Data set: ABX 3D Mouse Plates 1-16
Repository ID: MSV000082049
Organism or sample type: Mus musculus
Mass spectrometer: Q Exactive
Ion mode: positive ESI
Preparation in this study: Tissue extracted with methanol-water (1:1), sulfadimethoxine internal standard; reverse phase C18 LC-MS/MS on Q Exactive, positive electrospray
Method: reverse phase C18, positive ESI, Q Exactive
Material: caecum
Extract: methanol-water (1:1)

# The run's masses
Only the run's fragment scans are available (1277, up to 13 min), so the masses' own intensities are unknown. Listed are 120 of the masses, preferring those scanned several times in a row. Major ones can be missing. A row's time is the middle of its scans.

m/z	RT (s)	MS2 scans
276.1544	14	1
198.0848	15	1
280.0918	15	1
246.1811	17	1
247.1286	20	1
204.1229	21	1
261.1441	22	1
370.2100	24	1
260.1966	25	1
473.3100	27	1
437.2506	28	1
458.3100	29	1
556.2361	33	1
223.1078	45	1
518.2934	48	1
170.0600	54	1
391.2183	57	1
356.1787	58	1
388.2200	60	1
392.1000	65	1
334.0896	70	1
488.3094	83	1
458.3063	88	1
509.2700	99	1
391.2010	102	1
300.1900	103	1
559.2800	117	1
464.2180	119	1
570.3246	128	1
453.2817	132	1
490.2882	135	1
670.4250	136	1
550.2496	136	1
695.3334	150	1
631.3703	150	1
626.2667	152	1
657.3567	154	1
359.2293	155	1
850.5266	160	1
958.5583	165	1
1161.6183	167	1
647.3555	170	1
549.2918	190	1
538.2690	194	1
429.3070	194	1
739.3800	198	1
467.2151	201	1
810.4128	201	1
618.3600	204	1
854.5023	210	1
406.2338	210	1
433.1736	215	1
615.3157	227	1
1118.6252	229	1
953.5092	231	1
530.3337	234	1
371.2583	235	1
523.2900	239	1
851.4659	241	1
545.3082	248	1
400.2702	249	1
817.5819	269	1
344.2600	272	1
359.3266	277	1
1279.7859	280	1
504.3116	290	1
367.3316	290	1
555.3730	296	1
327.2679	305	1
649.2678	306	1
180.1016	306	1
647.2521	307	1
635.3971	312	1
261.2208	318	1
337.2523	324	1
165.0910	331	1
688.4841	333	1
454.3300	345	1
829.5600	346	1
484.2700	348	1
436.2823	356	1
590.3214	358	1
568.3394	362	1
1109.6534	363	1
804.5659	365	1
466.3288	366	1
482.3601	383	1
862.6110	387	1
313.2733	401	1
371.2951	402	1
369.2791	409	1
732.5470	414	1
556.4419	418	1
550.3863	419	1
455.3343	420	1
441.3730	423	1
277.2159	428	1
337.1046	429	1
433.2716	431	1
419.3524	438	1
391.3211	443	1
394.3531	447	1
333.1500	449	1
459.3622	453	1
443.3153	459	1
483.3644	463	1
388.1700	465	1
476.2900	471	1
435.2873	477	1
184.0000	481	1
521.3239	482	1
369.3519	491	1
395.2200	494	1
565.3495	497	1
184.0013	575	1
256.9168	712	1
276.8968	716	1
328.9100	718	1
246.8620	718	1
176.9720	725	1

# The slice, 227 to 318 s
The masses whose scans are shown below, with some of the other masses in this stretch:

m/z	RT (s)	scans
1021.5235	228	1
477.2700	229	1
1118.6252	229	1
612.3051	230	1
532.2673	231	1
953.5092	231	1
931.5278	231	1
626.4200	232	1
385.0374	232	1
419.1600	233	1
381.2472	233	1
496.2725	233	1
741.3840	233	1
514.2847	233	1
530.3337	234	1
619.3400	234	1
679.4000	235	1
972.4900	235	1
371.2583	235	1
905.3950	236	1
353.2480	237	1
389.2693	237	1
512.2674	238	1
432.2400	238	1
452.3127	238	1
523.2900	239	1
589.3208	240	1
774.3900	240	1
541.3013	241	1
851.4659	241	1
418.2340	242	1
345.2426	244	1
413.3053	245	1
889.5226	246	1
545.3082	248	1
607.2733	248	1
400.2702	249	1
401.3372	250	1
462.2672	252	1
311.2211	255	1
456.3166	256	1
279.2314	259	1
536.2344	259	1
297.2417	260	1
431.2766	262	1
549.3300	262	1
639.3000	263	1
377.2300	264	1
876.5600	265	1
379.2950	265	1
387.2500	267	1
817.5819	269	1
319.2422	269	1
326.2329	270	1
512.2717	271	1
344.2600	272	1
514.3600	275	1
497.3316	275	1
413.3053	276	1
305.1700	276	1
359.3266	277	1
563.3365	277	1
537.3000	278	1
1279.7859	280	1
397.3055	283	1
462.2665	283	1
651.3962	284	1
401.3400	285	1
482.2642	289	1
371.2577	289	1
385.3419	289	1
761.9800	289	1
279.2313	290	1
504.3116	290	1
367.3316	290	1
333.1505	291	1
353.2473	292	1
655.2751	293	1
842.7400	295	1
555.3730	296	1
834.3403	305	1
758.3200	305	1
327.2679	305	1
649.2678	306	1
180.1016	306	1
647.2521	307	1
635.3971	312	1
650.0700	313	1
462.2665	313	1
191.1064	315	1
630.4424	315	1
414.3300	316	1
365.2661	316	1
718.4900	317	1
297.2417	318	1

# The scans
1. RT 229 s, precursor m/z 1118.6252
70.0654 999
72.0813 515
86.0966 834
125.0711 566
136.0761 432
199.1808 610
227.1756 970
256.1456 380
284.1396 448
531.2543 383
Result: Likely formula C56H83N11O13 ([M+H]+, ion C56H84N11O13+).
Chance of each structure for C56H83N11O13 [M+H]+:
- CC(C)CC(N)C(=O)NC(CC(C)C)C(=O)NC(C(=O)NC(C(=O)NC(Cc1ccc(O)cc1)C(=O)N1CCCC1C(=O)NC(Cc1c[nH]c2ccccc12)C(=O)NC(C(=O)NC(CCC(N)=O)C(=O)O)C(C)O)C(C)C)C(C)C (in silico) (0.16)
- none of these (0.84)
Annotated peaks:
- 284.1396 C16H18N3O2+
- 256.1456 C15H18N3O+
- 227.1756 C12H23N2O2+
- 199.1808 C11H23N2O+
- 136.0761 C8H10NO+
- 125.0711 C6H9N2O+
- 86.0966 C5H12N+
- 72.0813 C4H10N+
- 70.0654 C4H8N+

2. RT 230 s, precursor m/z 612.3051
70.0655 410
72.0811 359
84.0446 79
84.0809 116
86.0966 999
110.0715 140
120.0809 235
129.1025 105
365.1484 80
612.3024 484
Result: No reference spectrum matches. Formula: undetermined. Low-mass fragments fit 120.0809 C8H10N+, 110.0715 C5H8N3+, 86.0966 C5H12N+, 84.0809 C5H10N+, 84.0446 C4H6NO+, 72.0811 C4H10N+, 70.0655 C4H8N+.

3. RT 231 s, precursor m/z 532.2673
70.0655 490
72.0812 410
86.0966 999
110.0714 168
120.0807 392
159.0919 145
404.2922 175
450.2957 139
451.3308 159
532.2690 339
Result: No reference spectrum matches. Ranked ion formulas (unconfirmed): C24H42N3O8S+ 0.17. Low-mass fragments fit 159.0919 C10H11N2+, 120.0807 C8H10N+, 110.0714 C5H8N3+, 86.0966 C5H12N+, 72.0812 C4H10N+, 70.0655 C4H8N+.

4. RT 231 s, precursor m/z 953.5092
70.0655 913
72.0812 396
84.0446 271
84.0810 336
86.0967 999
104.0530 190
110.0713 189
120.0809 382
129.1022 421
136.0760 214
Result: Ion formula probably C44H70N10NaO12+. This ion alone may not settle the call.
Annotated peaks:
- 136.0760 C8H10NO+
- 120.0809 C8H10N+
- 110.0713 C5H8N3+
- 86.0967 C5H12N+
- 84.0810 C5H10N+
- 84.0446 C4H6NO+
- 72.0812 C4H10N+
- 70.0655 C4H8N+

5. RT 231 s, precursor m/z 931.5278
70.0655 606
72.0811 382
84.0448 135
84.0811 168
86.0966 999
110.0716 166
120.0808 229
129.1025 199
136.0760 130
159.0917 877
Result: Ion formula probably C44H71N10O12+. A better scan would help confirm this.
Annotated peaks:
- 159.0917 C10H11N2+
- 136.0760 C8H10NO+
- 120.0808 C8H10N+
- 110.0716 C5H8N3+
- 86.0966 C5H12N+
- 84.0811 C5H10N+
- 84.0448 C4H6NO+
- 72.0811 C4H10N+
- 70.0655 C4H8N+

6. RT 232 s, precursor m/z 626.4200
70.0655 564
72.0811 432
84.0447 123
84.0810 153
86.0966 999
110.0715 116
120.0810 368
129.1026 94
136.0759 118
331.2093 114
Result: Ion formula probably C30H56N7O7+. A better scan would help confirm this.
Annotated peaks:
- 331.2093 C13H27N6O4+
- 136.0759 C8H10NO+
- 120.0810 C8H10N+
- 110.0715 C5H8N3+
- 86.0966 C5H12N+
- 84.0810 C5H10N+
- 84.0447 C4H6NO+
- 72.0811 C4H10N+
- 70.0655 C4H8N+

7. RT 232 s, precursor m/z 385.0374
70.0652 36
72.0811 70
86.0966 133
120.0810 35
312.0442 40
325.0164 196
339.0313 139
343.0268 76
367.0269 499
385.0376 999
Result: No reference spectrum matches. Formula: undetermined. Neutral losses: H2O to 367.0269, C2H2O to 343.0268, C2H4O2 to 325.0164. Low-mass fragments fit 120.0810 C8H10N+, 86.0966 C5H12N+, 72.0811 C4H10N+, 70.0652 C4H8N+.

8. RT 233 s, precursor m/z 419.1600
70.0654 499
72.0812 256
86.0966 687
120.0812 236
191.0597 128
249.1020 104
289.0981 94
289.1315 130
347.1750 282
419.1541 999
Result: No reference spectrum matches. Formula: undetermined. Low-mass fragments fit 120.0812 C8H10N+, 86.0966 C5H12N+, 72.0812 C4H10N+, 70.0654 C4H8N+.

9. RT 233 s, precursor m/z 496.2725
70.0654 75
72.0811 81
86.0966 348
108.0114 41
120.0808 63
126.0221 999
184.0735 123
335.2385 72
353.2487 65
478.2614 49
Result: Likely formula C26H41NO6S ([M+H]+, ion C26H42NO6S+).
Annotated peaks:
- 478.2614 C26H40NO5S+ (H2O lost)
- 353.2487 C24H33O2+
- 335.2385 C24H31O+
- 126.0221 C2H8NO3S+
- 120.0808 C8H10N+
- 108.0114 C2H6NO2S+
- 86.0966 C5H12N+
- 72.0811 C4H10N+
- 70.0654 C4H8N+

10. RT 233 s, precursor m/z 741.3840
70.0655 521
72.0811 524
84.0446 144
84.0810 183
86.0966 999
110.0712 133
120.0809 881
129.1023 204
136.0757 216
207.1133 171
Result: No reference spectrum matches. Formula: undetermined. Low-mass fragments fit 136.0757 C8H10NO+, 120.0809 C8H10N+, 110.0712 C5H8N3+, 86.0966 C5H12N+, 84.0810 C5H10N+, 84.0446 C4H6NO+, 72.0811 C4H10N+, 70.0655 C4H8N+.

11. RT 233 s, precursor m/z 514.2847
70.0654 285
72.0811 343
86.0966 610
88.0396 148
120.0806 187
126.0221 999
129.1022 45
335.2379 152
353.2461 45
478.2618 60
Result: Ion formula probably C26H44NO7S+.
Annotated peaks:
- 478.2618 C26H40NO5S+ (2 H2O lost)
- 335.2379 C24H31O+
- 126.0221 C2H8NO3S+
- 120.0806 C8H10N+
- 88.0396 C3H6NO2+
- 86.0966 C5H12N+
- 72.0811 C4H10N+
- 70.0654 C4H8N+

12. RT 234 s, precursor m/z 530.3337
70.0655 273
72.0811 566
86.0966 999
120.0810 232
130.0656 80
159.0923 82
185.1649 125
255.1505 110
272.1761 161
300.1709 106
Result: Ion formula probably C28H44N5O5+. This ion alone may not settle the call.
Annotated peaks:
- 300.1709 C17H22N3O2+
- 272.1761 C16H22N3O+
- 255.1505 C16H19N2O+
- 185.1649 C10H21N2O+
- 159.0923 C10H11N2+
- 130.0656 C9H8N+
- 120.0810 C8H10N+
- 86.0966 C5H12N+
- 72.0811 C4H10N+
- 70.0655 C4H8N+

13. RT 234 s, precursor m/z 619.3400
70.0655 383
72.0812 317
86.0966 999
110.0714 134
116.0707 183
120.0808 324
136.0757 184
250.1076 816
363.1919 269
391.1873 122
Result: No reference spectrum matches. Ranked ion formulas (unconfirmed): C33H51N2O7S+ 0.09. Low-mass fragments fit 136.0757 C8H10NO+, 120.0808 C8H10N+, 116.0707 C5H10NO2+, 110.0714 C5H8N3+, 86.0966 C5H12N+, 72.0812 C4H10N+, 70.0655 C4H8N+.

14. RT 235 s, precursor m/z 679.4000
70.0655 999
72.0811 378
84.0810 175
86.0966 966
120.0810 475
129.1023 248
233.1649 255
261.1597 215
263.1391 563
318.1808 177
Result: Likely formula C31H56N6O9 ([M+Na]+, ion C31H56N6NaO9+). This ion alone may not settle the call.
Annotated peaks:
- 318.1808 C17H24N3O3+
- 263.1391 C14H19N2O3+
- 261.1597 C15H21N2O2+
- 233.1649 C14H21N2O+
- 120.0810 C8H10N+
- 86.0966 C5H12N+
- 84.0810 C5H10N+
- 72.0811 C4H10N+
- 70.0655 C4H8N+

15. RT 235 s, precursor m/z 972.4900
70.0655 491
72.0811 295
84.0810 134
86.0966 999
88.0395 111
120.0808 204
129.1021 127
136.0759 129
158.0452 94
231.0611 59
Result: Ion formula probably C50H67N8O12+. The selected precursor is its M+1 isotope peak.

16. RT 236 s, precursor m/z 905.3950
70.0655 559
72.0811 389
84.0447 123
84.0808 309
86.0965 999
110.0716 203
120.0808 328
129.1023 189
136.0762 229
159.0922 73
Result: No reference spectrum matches. Formula: undetermined. Low-mass fragments fit 159.0922 C10H11N2+, 136.0762 C8H10NO+, 120.0808 C8H10N+, 110.0716 C5H8N3+, 86.0965 C5H12N+, 84.0808 C5H10N+, 84.0447 C4H6NO+, 72.0811 C4H10N+, 70.0655 C4H8N+.

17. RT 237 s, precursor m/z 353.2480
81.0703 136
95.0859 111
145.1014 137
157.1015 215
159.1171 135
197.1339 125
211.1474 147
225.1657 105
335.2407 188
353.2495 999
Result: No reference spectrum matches. Formula: undetermined. Low-mass fragments fit 159.1171 C12H15+, 157.1015 C12H13+, 145.1014 C11H13+, 95.0859 C7H11+, 81.0703 C6H9+.

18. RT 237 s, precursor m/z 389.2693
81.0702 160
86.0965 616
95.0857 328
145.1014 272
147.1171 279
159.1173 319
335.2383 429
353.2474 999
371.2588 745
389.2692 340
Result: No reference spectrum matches. Formula: undetermined. Neutral losses: H2O to 371.2588, 3 H2O to 335.2383. Low-mass fragments fit 159.1173 C12H15+, 147.1171 C11H15+, 145.1014 C11H13+, 95.0857 C7H11+, 86.0965 C5H12N+, 81.0702 C6H9+.

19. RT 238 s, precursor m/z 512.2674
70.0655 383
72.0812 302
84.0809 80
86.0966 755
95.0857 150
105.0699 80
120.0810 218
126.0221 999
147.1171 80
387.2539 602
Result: Likely formula C26H41NO7S ([M+H]+, ion C26H42NO7S+).
Annotated peaks:
- 387.2539 C24H35O4+
- 147.1171 C11H15+
- 126.0221 C2H8NO3S+
- 120.0810 C8H10N+
- 105.0699 C8H9+
- 95.0857 C7H11+
- 86.0966 C5H12N+
- 84.0809 C5H10N+
- 72.0812 C4H10N+
- 70.0655 C4H8N+

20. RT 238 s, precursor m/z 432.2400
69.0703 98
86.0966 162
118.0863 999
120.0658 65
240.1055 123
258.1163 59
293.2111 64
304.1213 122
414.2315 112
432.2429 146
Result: Ion formula probably C21H38NO6S+. A better scan would help confirm this.
Annotated peaks:
- 432.2429 C21H38NO6S+ (precursor)
- 414.2315 C21H36NO5S+ (H2O lost)
- 304.1213 C13H22NO5S+
- 293.2111 C18H29O3+
- 258.1163 C12H20NO3S+
- 240.1055 C12H18NO2S+
- 120.0658 C4H10NO3+
- 118.0863 C5H12NO2+
- 86.0966 C5H12N+
- 69.0703 C5H9+

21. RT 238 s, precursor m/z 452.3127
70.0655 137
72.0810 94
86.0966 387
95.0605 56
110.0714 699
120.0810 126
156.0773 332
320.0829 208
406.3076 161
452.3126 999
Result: Ion formula probably C24H42N3O5+.
Chance of each structure for C24H41N3O5 [M+H]+:
- O=C(O)CCCCCCCCCCCCCCCCC(=O)NC(Cc1cnc[nH]1)C(=O)O (in silico) (0.21)
- none of these (0.79)
Annotated peaks:
- 452.3126 C24H42N3O5+ (precursor)
- 406.3076 C23H40N3O3+ (CH2O2 lost)
- 156.0773 C6H10N3O2+
- 120.0810 C8H10N+
- 110.0714 C5H8N3+
- 95.0605 C5H7N2+
- 86.0966 C5H12N+
- 72.0810 C4H10N+
- 70.0655 C4H8N+

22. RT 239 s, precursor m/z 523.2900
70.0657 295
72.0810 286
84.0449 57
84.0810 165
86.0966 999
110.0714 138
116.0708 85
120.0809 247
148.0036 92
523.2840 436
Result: Ion formula probably C29H39N4O5+. This ion alone may not settle the call.
Annotated peaks:
- 120.0809 C8H10N+
- 116.0708 C5H10NO2+
- 110.0714 C5H8N3+
- 86.0966 C5H12N+
- 84.0810 C5H10N+
- 84.0449 C4H6NO+
- 72.0810 C4H10N+
- 70.0657 C4H8N+

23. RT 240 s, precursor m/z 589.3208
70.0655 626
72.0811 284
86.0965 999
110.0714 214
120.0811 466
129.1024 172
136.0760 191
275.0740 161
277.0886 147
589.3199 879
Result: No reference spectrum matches. Formula: undetermined. Low-mass fragments fit 136.0760 C8H10NO+, 120.0811 C8H10N+, 110.0714 C5H8N3+, 86.0965 C5H12N+, 72.0811 C4H10N+, 70.0655 C4H8N+.

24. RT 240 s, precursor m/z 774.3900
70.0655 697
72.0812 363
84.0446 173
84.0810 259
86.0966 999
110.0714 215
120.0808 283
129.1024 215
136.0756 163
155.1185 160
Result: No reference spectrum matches. Formula: undetermined. Low-mass fragments fit 155.1185 C8H15N2O+, 136.0756 C8H10NO+, 120.0808 C8H10N+, 110.0714 C5H8N3+, 86.0966 C5H12N+, 84.0810 C5H10N+, 84.0446 C4H6NO+, 72.0812 C4H10N+, 70.0655 C4H8N+.

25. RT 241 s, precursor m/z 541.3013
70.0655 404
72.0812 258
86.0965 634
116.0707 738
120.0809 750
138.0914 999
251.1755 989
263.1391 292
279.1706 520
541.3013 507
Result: Likely formula C29H40N4O6 ([M+H]+, ion C29H41N4O6+).
Annotated peaks:
- 541.3013 C29H41N4O6+ (precursor)
- 279.1706 C15H23N2O3+
- 263.1391 C14H19N2O3+
- 251.1755 C14H23N2O2+
- 138.0914 C8H12NO+
- 120.0809 C8H10N+
- 116.0707 C5H10NO2+
- 86.0965 C5H12N+
- 72.0812 C4H10N+
- 70.0655 C4H8N+

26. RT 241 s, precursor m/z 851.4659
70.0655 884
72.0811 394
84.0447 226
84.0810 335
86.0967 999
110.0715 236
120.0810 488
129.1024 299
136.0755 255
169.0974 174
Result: Likely formula C43H62N8O10 ([M+H]+, ion C43H63N8O10+). A better scan would help confirm this.
Annotated peaks:
- 169.0974 C8H13N2O2+
- 136.0755 C8H10NO+
- 120.0810 C8H10N+
- 110.0715 C5H8N3+
- 86.0967 C5H12N+
- 84.0810 C5H10N+
- 84.0447 C4H6NO+
- 72.0811 C4H10N+
- 70.0655 C4H8N+

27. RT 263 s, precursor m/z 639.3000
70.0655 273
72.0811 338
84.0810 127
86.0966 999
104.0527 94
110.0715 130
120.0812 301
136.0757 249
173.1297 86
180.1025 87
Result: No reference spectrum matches. Formula: undetermined. Low-mass fragments fit 136.0757 C8H10NO+, 120.0812 C8H10N+, 110.0715 C5H8N3+, 86.0966 C5H12N+, 84.0810 C5H10N+, 72.0811 C4H10N+, 70.0655 C4H8N+.

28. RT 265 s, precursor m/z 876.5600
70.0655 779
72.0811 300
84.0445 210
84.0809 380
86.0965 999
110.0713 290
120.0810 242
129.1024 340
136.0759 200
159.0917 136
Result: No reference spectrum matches. Formula: undetermined. Low-mass fragments fit 159.0917 C10H11N2+, 136.0759 C8H10NO+, 120.0810 C8H10N+, 110.0713 C5H8N3+, 86.0965 C5H12N+, 84.0809 C5H10N+, 84.0445 C4H6NO+, 72.0811 C4H10N+, 70.0655 C4H8N+.

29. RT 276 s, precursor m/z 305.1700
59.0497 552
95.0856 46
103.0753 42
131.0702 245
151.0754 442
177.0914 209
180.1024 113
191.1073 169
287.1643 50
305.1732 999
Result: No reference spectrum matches. Ranked ion formulas (unconfirmed): C13H25N2O6+ 0.72. If right, neutral C13H24N2O6, [M+H]+. Assuming C13H25N2O6+: assigned product ions: 191.1073 C12H15O2+, 180.1024 C10H14NO2+, 177.0914 C11H13O2+, 151.0754 C9H11O2+, 131.0702 C6H11O3+, 103.0753 C5H11O2+, 95.0856 C7H11+, 59.0497 C3H7O+.

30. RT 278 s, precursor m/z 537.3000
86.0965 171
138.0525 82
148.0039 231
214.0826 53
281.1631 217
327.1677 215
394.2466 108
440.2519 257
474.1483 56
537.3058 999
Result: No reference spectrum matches. Formula: undetermined. Low-mass fragments fit 86.0965 C5H12N+.

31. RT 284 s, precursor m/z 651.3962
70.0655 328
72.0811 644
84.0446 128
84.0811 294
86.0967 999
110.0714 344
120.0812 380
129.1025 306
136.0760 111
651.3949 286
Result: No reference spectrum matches. Ranked ion formulas (unconfirmed): C33H55N4O9+ 0.22. Low-mass fragments fit 136.0760 C8H10NO+, 120.0812 C8H10N+, 110.0714 C5H8N3+, 86.0967 C5H12N+, 84.0811 C5H10N+, 84.0446 C4H6NO+, 72.0811 C4H10N+, 70.0655 C4H8N+.

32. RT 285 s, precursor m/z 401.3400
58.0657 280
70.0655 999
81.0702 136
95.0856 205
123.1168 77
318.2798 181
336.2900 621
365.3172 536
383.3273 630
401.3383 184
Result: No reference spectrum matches. Formula: undetermined. Low-mass fragments fit 123.1168 C9H15+, 95.0856 C7H11+, 81.0702 C6H9+, 70.0655 C4H8N+, 58.0657 C3H8N+.

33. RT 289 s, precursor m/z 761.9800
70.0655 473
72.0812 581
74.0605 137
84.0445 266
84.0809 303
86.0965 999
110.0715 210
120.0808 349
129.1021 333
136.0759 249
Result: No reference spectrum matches. Formula: undetermined. Low-mass fragments fit 136.0759 C8H10NO+, 120.0808 C8H10N+, 110.0715 C5H8N3+, 86.0965 C5H12N+, 84.0809 C5H10N+, 84.0445 C4H6NO+, 74.0605 C3H8NO+, 72.0812 C4H10N+, 70.0655 C4H8N+.

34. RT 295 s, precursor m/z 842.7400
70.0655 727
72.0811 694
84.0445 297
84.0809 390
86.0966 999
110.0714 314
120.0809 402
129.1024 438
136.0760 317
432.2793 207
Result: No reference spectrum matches. Formula: undetermined. Low-mass fragments fit 136.0760 C8H10NO+, 120.0809 C8H10N+, 110.0714 C5H8N3+, 86.0966 C5H12N+, 84.0809 C5H10N+, 84.0445 C4H6NO+, 72.0811 C4H10N+, 70.0655 C4H8N+.

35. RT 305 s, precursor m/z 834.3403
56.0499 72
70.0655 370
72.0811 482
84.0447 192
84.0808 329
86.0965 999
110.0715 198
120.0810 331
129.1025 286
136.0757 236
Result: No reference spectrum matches. Formula: undetermined. Low-mass fragments fit 136.0757 C8H10NO+, 120.0810 C8H10N+, 110.0715 C5H8N3+, 86.0965 C5H12N+, 84.0808 C5H10N+, 84.0447 C4H6NO+, 72.0811 C4H10N+, 70.0655 C4H8N+, 56.0499 C3H6N+.

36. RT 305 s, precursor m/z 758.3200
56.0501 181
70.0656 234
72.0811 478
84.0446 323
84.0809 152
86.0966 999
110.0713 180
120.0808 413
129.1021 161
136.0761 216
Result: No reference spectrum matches. Formula: undetermined. Low-mass fragments fit 136.0761 C8H10NO+, 120.0808 C8H10N+, 110.0713 C5H8N3+, 86.0966 C5H12N+, 84.0809 C5H10N+, 84.0446 C4H6NO+, 72.0811 C4H10N+, 70.0656 C4H8N+, 56.0501 C3H6N+.

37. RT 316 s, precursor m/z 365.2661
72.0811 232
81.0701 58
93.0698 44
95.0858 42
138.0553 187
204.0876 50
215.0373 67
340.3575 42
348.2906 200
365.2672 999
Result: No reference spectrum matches. Formula: undetermined. Low-mass fragments fit 138.0553 C7H8NO2+, 95.0858 C7H11+, 93.0698 C7H9+, 81.0701 C6H9+, 72.0811 C4H10N+.

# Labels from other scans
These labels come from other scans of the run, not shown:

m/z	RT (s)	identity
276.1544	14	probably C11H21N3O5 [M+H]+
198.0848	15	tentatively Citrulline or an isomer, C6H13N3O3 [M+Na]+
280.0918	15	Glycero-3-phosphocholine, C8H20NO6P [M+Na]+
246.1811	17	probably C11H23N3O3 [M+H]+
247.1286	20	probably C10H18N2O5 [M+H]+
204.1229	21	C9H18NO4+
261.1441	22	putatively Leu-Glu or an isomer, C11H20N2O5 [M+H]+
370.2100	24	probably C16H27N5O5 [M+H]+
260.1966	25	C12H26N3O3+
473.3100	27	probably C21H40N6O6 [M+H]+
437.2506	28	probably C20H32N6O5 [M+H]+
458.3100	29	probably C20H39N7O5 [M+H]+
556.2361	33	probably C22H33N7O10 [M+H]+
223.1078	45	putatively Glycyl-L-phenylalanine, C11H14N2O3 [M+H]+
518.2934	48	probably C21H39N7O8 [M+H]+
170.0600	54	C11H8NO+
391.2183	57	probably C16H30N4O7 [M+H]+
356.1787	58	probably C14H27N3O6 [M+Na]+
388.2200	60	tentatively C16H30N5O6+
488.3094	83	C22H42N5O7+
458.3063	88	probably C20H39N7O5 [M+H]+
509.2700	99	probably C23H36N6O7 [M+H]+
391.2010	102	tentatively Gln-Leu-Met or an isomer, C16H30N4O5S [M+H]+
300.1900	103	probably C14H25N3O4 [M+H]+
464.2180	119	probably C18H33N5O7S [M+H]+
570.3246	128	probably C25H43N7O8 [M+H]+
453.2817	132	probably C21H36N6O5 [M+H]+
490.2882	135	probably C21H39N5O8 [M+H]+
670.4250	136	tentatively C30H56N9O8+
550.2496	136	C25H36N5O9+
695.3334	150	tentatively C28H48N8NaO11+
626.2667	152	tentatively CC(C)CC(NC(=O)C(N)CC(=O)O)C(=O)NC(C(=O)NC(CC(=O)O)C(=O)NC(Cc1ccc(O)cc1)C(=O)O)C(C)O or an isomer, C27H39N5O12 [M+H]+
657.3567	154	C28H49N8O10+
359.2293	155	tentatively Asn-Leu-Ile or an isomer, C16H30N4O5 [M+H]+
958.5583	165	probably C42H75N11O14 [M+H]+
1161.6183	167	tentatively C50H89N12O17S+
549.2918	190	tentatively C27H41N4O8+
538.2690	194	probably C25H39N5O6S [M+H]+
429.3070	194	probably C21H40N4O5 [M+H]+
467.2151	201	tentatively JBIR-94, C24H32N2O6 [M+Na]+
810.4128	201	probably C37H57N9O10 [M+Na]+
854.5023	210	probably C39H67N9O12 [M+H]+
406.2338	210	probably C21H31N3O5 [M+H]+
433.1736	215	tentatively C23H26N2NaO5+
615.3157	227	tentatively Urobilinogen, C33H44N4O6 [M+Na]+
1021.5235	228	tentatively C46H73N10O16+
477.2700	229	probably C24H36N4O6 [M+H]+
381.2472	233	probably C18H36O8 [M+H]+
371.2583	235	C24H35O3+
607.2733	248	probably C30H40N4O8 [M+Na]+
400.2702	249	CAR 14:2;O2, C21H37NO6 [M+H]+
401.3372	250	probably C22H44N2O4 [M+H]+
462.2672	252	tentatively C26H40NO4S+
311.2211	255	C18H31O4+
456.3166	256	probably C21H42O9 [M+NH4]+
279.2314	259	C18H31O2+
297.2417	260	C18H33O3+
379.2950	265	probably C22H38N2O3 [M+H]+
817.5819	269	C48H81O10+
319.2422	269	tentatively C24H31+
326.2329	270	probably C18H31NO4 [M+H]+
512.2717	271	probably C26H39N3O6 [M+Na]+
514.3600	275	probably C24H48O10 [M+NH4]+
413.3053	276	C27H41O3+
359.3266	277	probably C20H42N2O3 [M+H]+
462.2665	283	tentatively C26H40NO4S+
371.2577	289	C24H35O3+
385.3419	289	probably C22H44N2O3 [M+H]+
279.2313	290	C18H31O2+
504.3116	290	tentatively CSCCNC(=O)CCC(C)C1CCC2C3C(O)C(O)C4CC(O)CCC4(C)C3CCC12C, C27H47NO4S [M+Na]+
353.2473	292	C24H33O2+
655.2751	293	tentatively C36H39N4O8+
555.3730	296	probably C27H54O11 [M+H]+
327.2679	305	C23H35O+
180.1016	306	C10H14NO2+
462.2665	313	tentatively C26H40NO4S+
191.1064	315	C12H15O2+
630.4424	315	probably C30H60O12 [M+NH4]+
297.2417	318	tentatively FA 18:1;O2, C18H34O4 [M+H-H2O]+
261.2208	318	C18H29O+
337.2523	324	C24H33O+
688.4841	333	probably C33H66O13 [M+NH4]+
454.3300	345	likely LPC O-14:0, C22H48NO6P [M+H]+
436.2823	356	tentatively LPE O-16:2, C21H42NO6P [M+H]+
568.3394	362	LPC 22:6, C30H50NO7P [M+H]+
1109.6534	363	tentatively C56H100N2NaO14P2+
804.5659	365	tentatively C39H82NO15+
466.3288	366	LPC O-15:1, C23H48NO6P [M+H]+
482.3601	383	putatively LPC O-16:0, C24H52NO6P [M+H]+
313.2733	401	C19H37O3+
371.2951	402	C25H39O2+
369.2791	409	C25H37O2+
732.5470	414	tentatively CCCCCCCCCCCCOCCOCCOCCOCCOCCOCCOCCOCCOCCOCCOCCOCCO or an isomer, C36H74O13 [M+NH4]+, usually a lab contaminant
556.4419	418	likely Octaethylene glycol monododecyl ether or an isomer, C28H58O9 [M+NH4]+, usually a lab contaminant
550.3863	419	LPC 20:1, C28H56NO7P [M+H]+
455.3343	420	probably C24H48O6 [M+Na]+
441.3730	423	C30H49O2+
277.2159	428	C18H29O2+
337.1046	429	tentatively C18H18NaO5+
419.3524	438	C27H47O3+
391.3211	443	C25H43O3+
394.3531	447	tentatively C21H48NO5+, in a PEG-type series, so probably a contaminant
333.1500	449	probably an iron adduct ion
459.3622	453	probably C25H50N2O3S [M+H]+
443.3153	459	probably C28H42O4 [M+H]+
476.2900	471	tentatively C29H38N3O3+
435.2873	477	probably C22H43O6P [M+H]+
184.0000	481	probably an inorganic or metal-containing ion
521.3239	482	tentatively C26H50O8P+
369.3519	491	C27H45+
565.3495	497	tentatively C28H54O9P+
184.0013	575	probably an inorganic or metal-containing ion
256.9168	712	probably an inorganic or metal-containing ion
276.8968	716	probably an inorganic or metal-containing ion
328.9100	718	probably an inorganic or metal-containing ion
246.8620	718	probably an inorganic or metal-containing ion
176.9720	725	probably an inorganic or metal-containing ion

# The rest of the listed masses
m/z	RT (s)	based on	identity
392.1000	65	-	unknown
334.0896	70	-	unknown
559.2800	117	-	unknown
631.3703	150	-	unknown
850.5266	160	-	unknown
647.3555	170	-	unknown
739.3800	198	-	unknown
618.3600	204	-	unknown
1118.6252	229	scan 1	probably C56H83N11O13 [M+H]+
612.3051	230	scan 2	unknown
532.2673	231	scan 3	unknown
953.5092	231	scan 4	tentatively C44H70N10NaO12+
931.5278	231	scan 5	tentatively C44H71N10O12+
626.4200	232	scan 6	tentatively C30H56N7O7+
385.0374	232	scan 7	unknown
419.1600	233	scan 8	unknown
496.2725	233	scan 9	probably C26H41NO6S [M+H]+
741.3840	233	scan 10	unknown
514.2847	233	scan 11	tentatively C26H44NO7S+
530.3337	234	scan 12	tentatively C28H44N5O5+
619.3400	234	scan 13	unknown
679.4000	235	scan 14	probably C31H56N6O9 [M+Na]+
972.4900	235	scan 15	perhaps an isotope peak of C50H67N8O12+
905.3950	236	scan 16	unknown
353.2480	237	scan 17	unknown
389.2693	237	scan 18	unknown
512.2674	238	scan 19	probably C26H41NO7S [M+H]+
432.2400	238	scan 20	tentatively C21H38NO6S+
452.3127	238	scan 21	tentatively C24H42N3O5+
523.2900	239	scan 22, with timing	probably [M+H-H2O]+ of the molecule that gives 541.3013 (C29H40N4O6)
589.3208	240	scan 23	unknown
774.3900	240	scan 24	unknown
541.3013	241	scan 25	probably C29H40N4O6 [M+H]+
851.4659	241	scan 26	probably C43H62N8O10 [M+H]+
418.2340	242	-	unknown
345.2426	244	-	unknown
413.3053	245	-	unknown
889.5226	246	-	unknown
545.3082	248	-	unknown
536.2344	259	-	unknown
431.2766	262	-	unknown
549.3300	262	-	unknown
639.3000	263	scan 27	unknown
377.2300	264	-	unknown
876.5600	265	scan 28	unknown
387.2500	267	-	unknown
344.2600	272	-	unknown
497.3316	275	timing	probably [M+H]+ of the molecule that gives 514.3600 (C24H48O10)
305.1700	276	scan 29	unknown
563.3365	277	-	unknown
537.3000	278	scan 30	unknown
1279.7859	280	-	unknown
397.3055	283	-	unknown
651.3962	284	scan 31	unknown
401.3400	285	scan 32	unknown
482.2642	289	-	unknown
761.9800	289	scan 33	unknown
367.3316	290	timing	probably [M+H-H2O]+ of the molecule that gives 385.3419 (C22H44N2O3)
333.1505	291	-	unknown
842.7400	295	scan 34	unknown
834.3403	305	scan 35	unknown
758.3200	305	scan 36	unknown
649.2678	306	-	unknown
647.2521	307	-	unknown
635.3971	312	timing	probably [M+Na]+ of the molecule that gives 630.4424 (C30H60O12)
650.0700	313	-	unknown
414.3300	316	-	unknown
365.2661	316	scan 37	unknown
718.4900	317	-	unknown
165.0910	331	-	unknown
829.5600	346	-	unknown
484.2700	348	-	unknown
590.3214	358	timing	probably [M+Na]+ of the molecule that gives 568.3394 (LPC 22:6)
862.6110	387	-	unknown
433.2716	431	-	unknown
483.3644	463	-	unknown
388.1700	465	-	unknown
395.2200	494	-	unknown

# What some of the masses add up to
- At 241 s, 2 masses probably come from one molecule, C29H40N4O6: 541.3013 [M+H]+ and 523.2900 [M+H-H2O]+.
- At 275 s, 2 masses probably come from one molecule, C24H48O10: 514.3600 [M+NH4]+ and 497.3316 [M+H]+.
- At 289 s, 2 masses probably come from one molecule, C22H44N2O3: 385.3419 [M+H]+ and 367.3316 [M+H-H2O]+.
- At 315 s, 2 masses probably come from one molecule, C30H60O12: 630.4424 [M+NH4]+ and 635.3971 [M+Na]+.
- At 362 s, 2 masses probably come from one molecule, LPC 22:6 (C30H50NO7P): 568.3394 [M+H]+ and 590.3214 [M+Na]+.